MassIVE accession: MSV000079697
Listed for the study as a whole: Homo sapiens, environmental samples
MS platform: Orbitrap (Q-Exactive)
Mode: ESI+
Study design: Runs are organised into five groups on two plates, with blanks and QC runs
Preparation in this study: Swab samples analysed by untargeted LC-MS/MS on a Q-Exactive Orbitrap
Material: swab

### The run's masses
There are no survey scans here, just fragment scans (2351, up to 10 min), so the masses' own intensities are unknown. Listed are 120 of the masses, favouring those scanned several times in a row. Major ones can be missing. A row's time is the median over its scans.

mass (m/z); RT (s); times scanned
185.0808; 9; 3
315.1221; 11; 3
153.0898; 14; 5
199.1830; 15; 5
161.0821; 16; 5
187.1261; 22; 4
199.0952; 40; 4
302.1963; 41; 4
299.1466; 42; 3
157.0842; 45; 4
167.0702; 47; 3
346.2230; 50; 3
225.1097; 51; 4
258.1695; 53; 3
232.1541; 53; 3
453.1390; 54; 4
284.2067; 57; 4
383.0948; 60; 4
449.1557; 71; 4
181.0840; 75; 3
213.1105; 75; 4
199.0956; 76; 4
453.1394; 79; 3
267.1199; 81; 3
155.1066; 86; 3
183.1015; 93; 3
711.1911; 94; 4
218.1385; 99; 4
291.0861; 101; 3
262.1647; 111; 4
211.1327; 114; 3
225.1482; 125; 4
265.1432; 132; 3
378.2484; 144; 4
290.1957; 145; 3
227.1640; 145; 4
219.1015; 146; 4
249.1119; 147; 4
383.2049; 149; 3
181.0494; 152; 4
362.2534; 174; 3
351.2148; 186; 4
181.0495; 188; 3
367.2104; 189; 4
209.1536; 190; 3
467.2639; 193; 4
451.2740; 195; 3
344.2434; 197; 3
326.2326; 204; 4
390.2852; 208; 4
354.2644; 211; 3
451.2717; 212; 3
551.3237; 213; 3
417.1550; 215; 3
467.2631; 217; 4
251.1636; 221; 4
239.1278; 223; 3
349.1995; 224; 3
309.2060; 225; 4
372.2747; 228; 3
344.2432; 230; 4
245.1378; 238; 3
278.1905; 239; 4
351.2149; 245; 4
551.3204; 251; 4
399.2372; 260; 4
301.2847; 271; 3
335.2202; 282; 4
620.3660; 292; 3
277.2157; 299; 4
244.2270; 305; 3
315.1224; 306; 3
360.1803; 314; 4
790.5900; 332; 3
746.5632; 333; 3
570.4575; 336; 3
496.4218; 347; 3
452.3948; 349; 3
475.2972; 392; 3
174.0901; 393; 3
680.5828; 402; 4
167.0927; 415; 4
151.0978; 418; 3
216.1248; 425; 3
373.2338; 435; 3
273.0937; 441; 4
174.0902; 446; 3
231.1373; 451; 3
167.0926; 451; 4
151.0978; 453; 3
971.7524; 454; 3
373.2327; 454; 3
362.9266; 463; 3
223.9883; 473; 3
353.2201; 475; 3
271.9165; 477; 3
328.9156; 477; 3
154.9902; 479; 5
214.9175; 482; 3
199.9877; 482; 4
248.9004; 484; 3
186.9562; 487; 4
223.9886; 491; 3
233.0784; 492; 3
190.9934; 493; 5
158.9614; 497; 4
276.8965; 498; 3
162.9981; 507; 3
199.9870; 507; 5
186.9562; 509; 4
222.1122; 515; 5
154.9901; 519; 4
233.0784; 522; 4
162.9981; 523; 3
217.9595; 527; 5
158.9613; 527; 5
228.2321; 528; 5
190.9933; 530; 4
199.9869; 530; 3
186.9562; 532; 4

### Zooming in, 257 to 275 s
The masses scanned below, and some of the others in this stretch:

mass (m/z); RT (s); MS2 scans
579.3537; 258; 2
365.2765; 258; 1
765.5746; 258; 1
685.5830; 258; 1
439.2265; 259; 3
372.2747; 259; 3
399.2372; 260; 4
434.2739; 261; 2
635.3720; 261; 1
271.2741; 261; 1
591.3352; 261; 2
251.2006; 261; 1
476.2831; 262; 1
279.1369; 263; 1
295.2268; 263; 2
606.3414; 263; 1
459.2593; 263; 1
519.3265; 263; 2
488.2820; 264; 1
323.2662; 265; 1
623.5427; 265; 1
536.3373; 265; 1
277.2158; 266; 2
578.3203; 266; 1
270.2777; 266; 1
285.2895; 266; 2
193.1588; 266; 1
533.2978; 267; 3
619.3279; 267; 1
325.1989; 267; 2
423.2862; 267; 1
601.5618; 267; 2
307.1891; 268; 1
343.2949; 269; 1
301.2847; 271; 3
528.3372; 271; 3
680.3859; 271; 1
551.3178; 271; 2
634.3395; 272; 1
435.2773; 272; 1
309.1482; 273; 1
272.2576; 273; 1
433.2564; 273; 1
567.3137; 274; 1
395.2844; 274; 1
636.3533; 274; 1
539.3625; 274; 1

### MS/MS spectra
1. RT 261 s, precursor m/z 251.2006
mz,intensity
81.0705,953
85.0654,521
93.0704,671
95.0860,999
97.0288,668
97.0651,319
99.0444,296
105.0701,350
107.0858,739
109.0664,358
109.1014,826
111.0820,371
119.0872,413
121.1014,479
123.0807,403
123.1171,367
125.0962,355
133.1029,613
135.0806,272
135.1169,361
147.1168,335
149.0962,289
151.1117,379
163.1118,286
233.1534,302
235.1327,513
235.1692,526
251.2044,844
Formula candidates: C16H27O2+ 0.93. If C16H27O2+: fragments: 235.1692 C15H23O2+, 163.1118 C11H15O+, 151.1117 C10H15O+, 149.0962 C10H13O+, 147.1168 C11H15+, 135.1169 C10H15+, 123.1171 C9H15+, 109.1014 C8H13+, 107.0858 C8H11+, 105.0701 C8H9+, 99.0444 C5H7O2+, 97.0651 C6H9O+, 97.0288 C5H5O2+, 95.0860 C7H11+, 93.0704 C7H9+, 85.0654 C5H9O+, 81.0705 C6H9+. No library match.

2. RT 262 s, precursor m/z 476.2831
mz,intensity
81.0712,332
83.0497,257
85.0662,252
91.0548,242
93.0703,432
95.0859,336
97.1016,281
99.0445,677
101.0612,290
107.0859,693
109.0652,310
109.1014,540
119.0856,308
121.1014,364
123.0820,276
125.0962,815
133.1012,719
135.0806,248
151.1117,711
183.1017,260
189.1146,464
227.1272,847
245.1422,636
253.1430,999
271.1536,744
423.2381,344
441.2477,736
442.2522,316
Ion formula probably C23H42NO9+. This scan alone may not settle the call. Estimated probability 0.65.
Fragment ions: 441.2477: C23H37O8+ (H2O + NH3 lost); 423.2381: C23H35O7+ (2 H2O + NH3 lost); 271.1536: C14H23O5+; 253.1430: C14H21O4+; 245.1422: C15H19NO2+•; 227.1272: C12H19O4+; 189.1146: C12H15NO+•; 183.1017: C10H15O3+; 151.1117: C10H15O+; 133.1012: C10H13+; 119.0856: C9H11+; 109.1014: C8H13+; 109.0652: C7H9O+; 107.0859: C8H11+; 99.0445: C5H7O2+; 97.1016: C7H13+; 95.0859: C7H11+; 93.0703: C7H9+; 91.0548: C7H7+; 83.0497: C5H7O+

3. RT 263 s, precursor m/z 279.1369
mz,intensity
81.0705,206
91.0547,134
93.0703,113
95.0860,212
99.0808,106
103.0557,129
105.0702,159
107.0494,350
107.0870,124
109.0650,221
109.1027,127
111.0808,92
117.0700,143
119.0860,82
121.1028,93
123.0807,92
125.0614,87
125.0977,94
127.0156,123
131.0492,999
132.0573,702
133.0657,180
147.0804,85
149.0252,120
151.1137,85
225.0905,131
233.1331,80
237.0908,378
Precursor loses C3H6 to 237.0908. Fragments with one fitting formula: 119.0860 C9H11+, 117.0700 C9H9+, 111.0808 C7H11O+, 109.0650 C7H9O+, 107.0494 C7H7O+, 105.0702 C8H9+, 99.0808 C6H11O+, 95.0860 C7H11+, 93.0703 C7H9+, 91.0547 C7H7+, 81.0705 C6H9+. Formula candidates: C11H23N2O4S+ 0.43; C19H19O2+ 0.35. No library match.

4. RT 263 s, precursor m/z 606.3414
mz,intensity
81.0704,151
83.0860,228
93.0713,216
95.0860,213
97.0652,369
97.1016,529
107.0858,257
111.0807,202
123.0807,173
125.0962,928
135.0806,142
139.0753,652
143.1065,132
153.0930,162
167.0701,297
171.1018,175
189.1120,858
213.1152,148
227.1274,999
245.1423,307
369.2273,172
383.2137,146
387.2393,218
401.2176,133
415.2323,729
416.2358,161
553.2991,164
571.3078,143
Fragments with one fitting formula: 171.1018 C9H15O3+, 143.1065 C8H15O2+, 111.0807 C7H11O+, 107.0858 C8H11+, 97.1016 C7H13+, 97.0652 C6H9O+, 95.0860 C7H11+, 83.0860 C6H11+, 81.0704 C6H9+. No confident formula. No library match.

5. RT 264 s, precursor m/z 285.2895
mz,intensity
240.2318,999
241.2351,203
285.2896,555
[M+H]+ of C17H36N2O; probably N-[3-(Dimethylamino)propyl]dodecanamide, CCCCCCCCCCCC(=O)NCCCN(C)C or a near isomer. Estimated probability 0.90. Likely class: Fatty Acyls.
Fragment ions: 285.2896: precursor; 240.2318: C15H30NO+ (C2H7N lost)

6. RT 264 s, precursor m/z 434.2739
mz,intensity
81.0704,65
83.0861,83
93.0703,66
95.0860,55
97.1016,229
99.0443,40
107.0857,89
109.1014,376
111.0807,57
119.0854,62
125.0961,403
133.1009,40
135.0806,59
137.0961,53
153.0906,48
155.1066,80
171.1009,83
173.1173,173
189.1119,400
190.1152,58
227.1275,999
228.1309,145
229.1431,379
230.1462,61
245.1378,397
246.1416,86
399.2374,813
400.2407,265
C21H40NO8+; most likely C21H36O8 as [M+NH4]+. No structure assigned. Estimated probability 0.99.
Fragment ions: 399.2374: C21H35O7+ (H2O + NH3 lost); 245.1378: C12H21O5+; 229.1431: C12H21O4+; 227.1275: C12H19O4+; 189.1119: C9H17O4+; 173.1173: C9H17O3+; 171.1009: C9H15O3+; 155.1066: C9H15O2+; 153.0906: C9H13O2+; 137.0961: C9H13O+; 133.1009: C10H13+; 119.0854: C9H11+; 111.0807: C7H11O+; 109.1014: C8H13+; 107.0857: C8H11+; 99.0443: C5H7O2+; 97.1016: C7H13+; 95.0860: C7H11+; 93.0703: C7H9+; 83.0861: C6H11+; 81.0704: C6H9+

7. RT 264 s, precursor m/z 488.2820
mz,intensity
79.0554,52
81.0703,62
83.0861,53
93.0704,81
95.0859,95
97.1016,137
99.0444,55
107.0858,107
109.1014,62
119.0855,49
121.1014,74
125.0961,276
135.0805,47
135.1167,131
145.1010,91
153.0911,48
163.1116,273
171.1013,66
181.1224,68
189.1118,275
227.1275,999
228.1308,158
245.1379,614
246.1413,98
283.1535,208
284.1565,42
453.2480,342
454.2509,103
Fragments with one fitting formula: 163.1116 C11H15O+, 145.1010 C11H13+, 135.1167 C10H15+, 109.1014 C8H13+, 107.0858 C8H11+, 99.0444 C5H7O2+, 97.1016 C7H13+, 95.0859 C7H11+, 93.0704 C7H9+, 83.0861 C6H11+, 81.0703 C6H9+. No confident formula. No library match.

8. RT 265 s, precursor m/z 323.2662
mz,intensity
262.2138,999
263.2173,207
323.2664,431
[M+Na]+ of C17H36N2O2; probably lauramidopropyl dimethylamine oxide, CCCCCCCCCCCC(=O)NCCC[N+](C)(C)[O-] or a near isomer. Estimated probability 0.71. Likely class: Fatty Acyls. This ion alone may not settle the call.
Fragment ions: 323.2664: precursor; 262.2138: C15H29NNaO+ (C2H7NO lost)

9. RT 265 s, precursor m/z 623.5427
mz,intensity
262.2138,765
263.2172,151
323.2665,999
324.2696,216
Appears at about the same time as scan 8, and together they fit one molecule, C17H36N2O2, as [M+Na]+ there and [2M+Na]+ here. So this ion is probably C34H72N4NaO4+.
Fragment ions: 262.2138: C15H29NNaO+

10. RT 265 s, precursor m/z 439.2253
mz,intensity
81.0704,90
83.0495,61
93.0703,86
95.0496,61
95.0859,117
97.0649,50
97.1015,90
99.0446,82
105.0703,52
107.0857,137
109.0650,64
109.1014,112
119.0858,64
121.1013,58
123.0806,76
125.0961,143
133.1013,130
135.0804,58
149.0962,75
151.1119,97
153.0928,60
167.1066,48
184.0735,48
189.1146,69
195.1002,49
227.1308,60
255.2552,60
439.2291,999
Fragments with one fitting formula: 151.1119 C10H15O+, 149.0962 C10H13O+, 133.1013 C10H13+, 119.0858 C9H11+, 109.1014 C8H13+, 109.0650 C7H9O+, 107.0857 C8H11+, 105.0703 C8H9+, 99.0446 C5H7O2+, 97.1015 C7H13+, 97.0649 C6H9O+, 95.0859 C7H11+, 95.0496 C6H7O+, 93.0703 C7H9+, 83.0495 C5H7O+, 81.0704 C6H9+. No confident formula. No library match.

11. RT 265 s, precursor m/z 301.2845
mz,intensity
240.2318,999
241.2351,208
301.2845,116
[M+H]+ of C17H36N2O2; probably lauramidopropyl dimethylamine oxide, CCCCCCCCCCCC(=O)NCCC[N+](C)(C)[O-] or a near isomer. Estimated probability 0.76. Likely class: Fatty Acyls.
Fragment ions: 301.2845: precursor; 240.2318: C15H30NO+ (C2H7NO lost)

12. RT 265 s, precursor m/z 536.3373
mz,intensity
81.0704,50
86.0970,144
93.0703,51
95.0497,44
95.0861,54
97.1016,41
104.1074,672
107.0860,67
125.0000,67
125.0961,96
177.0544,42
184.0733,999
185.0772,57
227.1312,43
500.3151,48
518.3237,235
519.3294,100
Ion formula C26H51NO8P+; adduct and structure open. Estimated probability 0.96.
Fragment ions: 518.3237: C26H49NO7P+ (H2O lost); 500.3151: C26H47NO6P+ (2 H2O lost); 184.0733: C5H15NO4P+; 177.0544: C10H9O3+; 125.0000: C2H6O4P+; 107.0860: C8H11+; 104.1074: C5H14NO+; 97.1016: C7H13+; 95.0861: C7H11+; 95.0497: C6H7O+; 93.0703: C7H9+; 86.0970: C5H12N+; 81.0704: C6H9+

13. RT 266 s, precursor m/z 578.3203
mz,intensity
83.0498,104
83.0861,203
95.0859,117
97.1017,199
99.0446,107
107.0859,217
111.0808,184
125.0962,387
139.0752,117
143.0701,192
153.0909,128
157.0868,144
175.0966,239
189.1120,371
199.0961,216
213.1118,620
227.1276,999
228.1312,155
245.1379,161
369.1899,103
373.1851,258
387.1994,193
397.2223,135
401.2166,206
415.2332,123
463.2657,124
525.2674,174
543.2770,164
Fragments with one fitting formula: 143.0701 C7H11O3+, 111.0808 C7H11O+, 107.0859 C8H11+, 99.0446 C5H7O2+, 97.1017 C7H13+, 95.0859 C7H11+, 83.0861 C6H11+, 83.0498 C5H7O+. No confident formula. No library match.

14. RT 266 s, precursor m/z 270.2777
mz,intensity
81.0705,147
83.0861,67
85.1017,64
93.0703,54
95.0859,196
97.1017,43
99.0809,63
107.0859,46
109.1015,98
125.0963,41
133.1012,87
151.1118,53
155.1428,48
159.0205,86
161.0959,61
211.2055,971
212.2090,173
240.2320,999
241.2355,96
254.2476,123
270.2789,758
C17H36NO+; most likely C17H36NO as [M]+. No structure assigned. Estimated probability 0.87.
Possible structures for C17H36NO [M]+ (probability): trimethyl(5-oxotetradecyl)azanium, CCCCCCCCCC(=O)CCCC[N+](C)(C)C: 49%; none of these: 51%
Fragment ions: 270.2789: precursor; 254.2476: C16H32NO+ (CH4 lost); 240.2320: C15H30NO+ (C2H6 lost); 211.2055: C14H27O+ (C3H9N lost); 155.1428: C10H19O+; 109.1015: C8H13+; 107.0859: C8H11+; 99.0809: C6H11O+; 97.1017: C7H13+; 95.0859: C7H11+; 93.0703: C7H9+; 85.1017: C6H13+; 83.0861: C6H11+; 81.0705: C6H9+

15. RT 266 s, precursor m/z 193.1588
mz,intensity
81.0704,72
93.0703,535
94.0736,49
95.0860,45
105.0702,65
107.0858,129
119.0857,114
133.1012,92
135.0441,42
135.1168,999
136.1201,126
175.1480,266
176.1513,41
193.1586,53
C13H21O+; most likely C13H20O as [M+H]+. No structure assigned. Estimated probability 0.79.
Possible structures for C13H20O [M+H]+ (probability): Ionone, CC(=O)C=CC1C(C)=CCCC1(C)C: 10%; 1-(3-methyl-6-prop-1-en-2-ylcyclohex-2-en-1-yl)propan-2-one, C=C(C)C1CCC(C)=CC1CC(C)=O: 5%; pseudoionone, CC(=O)C=CC=C(C)CCC=C(C)C: 4%; none of these: 81%
Fragment ions: 193.1586: precursor; 175.1480: C13H19+ (H2O lost); 135.1168: C10H15+ (C3H6O lost); 133.1012: C10H13+ (C3H8O lost); 119.0857: C9H11+ (C4H10O lost); 107.0858: C8H11+ (C5H10O lost); 105.0702: C8H9+ (C5H12O lost); 95.0860: C7H11+ (C6H10O lost); 93.0703: C7H9+; 81.0704: C6H9+

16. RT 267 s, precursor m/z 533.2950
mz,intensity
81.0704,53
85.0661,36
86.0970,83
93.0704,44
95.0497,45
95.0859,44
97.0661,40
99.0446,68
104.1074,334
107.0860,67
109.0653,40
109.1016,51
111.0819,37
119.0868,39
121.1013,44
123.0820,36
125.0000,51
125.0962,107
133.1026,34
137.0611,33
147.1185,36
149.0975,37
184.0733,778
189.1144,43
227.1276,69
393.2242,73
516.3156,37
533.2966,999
Fragments with one fitting formula: 109.1016 C8H13+, 109.0653 C7H9O+, 107.0860 C8H11+, 104.1074 C5H14NO+, 99.0446 C5H7O2+, 95.0859 C7H11+, 95.0497 C6H7O+, 93.0704 C7H9+, 86.0970 C5H12N+, 81.0704 C6H9+. No confident formula. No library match.

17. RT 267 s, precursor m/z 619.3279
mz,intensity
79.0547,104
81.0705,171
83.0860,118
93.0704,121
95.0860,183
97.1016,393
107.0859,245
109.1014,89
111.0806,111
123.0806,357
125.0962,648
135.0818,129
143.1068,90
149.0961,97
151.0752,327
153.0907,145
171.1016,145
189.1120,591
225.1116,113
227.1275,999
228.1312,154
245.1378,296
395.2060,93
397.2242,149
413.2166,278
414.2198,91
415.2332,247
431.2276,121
Fragments with one fitting formula: 171.1016 C9H15O3+, 149.0961 C10H13O+, 143.1068 C8H15O2+, 111.0806 C7H11O+, 109.1014 C8H13+, 107.0859 C8H11+, 97.1016 C7H13+, 95.0860 C7H11+, 93.0704 C7H9+, 83.0860 C6H11+, 81.0705 C6H9+, 79.0547 C6H7+. No confident formula. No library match.

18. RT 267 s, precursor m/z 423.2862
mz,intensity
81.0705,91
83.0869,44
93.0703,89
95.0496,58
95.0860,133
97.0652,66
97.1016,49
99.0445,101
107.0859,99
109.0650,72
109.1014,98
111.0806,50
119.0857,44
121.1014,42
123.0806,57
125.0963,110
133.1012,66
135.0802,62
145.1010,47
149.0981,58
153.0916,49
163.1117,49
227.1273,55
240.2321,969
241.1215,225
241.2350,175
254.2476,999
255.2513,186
Fragments with one fitting formula: 133.1012 C10H13+, 109.1014 C8H13+, 109.0650 C7H9O+, 107.0859 C8H11+, 99.0445 C5H7O2+, 97.0652 C6H9O+, 95.0860 C7H11+, 95.0496 C6H7O+, 93.0703 C7H9+, 81.0705 C6H9+. Formula candidates: C23H39N2O5+ 0.14. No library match.

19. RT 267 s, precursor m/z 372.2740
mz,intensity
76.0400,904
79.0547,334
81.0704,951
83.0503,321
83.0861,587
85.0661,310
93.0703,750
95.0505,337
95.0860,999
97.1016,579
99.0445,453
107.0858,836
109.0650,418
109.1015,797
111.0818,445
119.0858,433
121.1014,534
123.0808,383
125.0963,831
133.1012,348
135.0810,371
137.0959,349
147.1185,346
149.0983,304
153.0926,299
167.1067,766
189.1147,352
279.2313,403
Ion formula probably C20H38NO5+. Estimated probability 0.78.
Fragment ions: 279.2313: C18H31O2+ (C2H7NO3 lost); 189.1147: C12H15NO+•; 167.1067: C10H15O2+; 137.0959: C9H13O+; 133.1012: C10H13+; 119.0858: C9H11+; 109.1015: C8H13+; 109.0650: C7H9O+; 107.0858: C8H11+; 99.0445: C5H7O2+; 97.1016: C7H13+; 95.0860: C7H11+; 93.0703: C7H9+; 83.0861: C6H11+; 81.0704: C6H9+; 79.0547: C6H7+; 76.0400: C2H6NO2+

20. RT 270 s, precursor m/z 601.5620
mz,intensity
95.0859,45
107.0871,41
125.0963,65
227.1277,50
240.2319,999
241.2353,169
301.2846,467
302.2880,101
Appears at about the same time as scan 8, and together they fit one molecule, C17H36N2O2, as [M+Na]+ there and [2M+H]+ here. That would make the ion C34H73N4O4+.
Fragment ions: 301.2846: C17H37N2O2+; 240.2319: C15H30NO+; 227.1277: C12H19O4+; 95.0859: C7H11+

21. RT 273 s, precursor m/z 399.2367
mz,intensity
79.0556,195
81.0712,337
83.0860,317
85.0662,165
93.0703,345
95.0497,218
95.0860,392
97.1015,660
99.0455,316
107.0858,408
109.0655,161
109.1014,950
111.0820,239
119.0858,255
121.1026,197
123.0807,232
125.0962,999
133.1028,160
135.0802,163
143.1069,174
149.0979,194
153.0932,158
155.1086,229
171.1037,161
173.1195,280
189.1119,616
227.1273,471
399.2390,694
Comes out with scan 6, and together they fit one molecule, C21H36O8, as [M+NH4]+ there and [M+H-H2O]+ here. So this ion is probably C21H35O7+.
Fragment ions: 399.2390: precursor; 227.1273: C12H19O4+; 189.1119: C9H17O4+; 143.1069: C8H15O2+; 119.0858: C9H11+; 109.1014: C8H13+; 109.0655: C7H9O+; 107.0858: C8H11+; 97.1015: C7H13+; 95.0860: C7H11+; 95.0497: C6H7O+; 93.0703: C7H9+; 83.0860: C6H11+

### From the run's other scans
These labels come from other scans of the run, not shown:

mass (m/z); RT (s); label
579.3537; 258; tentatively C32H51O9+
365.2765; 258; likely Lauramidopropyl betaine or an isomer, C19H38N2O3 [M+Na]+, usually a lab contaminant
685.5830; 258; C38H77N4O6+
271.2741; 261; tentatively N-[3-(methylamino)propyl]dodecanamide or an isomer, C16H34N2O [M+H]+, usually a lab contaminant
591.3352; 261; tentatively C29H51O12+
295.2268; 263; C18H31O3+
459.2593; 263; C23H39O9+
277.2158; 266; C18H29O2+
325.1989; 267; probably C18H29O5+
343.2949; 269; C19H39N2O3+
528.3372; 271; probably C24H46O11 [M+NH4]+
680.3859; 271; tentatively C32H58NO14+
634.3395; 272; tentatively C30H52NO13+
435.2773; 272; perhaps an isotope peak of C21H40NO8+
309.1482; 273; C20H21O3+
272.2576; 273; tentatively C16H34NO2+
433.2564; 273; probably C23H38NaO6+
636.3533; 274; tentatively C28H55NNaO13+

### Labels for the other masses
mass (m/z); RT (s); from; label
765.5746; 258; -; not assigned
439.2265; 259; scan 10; not assigned
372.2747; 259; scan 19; tentatively C20H38NO5+
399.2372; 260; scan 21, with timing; probably [M+H-H2O]+ of the molecule that gives 434.2739 (C21H36O8)
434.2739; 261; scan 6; probably C21H36O8 [M+NH4]+
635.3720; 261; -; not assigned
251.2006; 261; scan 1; not assigned
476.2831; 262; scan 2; tentatively C23H42NO9+
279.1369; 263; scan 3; not assigned
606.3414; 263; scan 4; not assigned
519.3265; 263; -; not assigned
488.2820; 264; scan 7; not assigned
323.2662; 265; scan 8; likely lauramidopropyl dimethylamine oxide or an isomer, C17H36N2O2 [M+Na]+, usually a lab contaminant
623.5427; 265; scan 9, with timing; probably [2M+Na]+ of the molecule that gives 323.2662 (likely lauramidopropyl dimethylamine oxide or an isomer), usually a lab contaminant
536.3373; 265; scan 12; C26H51NO8P+
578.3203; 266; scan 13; not assigned
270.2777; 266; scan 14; probably C17H36NO [M]+
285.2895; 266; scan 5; likely N-[3-(Dimethylamino)propyl]dodecanamide or an isomer, C17H36N2O [M+H]+, usually a lab contaminant
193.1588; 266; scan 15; probably C13H20O [M+H]+
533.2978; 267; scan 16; not assigned
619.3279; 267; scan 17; not assigned
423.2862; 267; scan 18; not assigned
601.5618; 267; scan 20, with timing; probably [2M+H]+ of the molecule that gives 301.2847 (likely lauramidopropyl dimethylamine oxide or an isomer), usually a lab contaminant
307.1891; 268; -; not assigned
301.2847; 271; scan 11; likely lauramidopropyl dimethylamine oxide or an isomer, C17H36N2O2 [M+H]+, usually a lab contaminant
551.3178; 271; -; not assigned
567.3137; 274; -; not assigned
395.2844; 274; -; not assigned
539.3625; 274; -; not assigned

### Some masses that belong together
- At 261 s, 2 masses probably come from one molecule, C21H36O8: 434.2739 [M+NH4]+ and 399.2372 [M+H-H2O]+.
- At 265 s, 2 masses probably come from one molecule, likely lauramidopropyl dimethylamine oxide or an isomer (C17H36N2O2), usually a lab contaminant: 323.2662 [M+Na]+ and 623.5427 [2M+Na]+.
- At 271 s, 2 masses probably come from one molecule, likely lauramidopropyl dimethylamine oxide or an isomer (C17H36N2O2), usually a lab contaminant: 301.2847 [M+H]+ and 601.5618 [2M+H]+.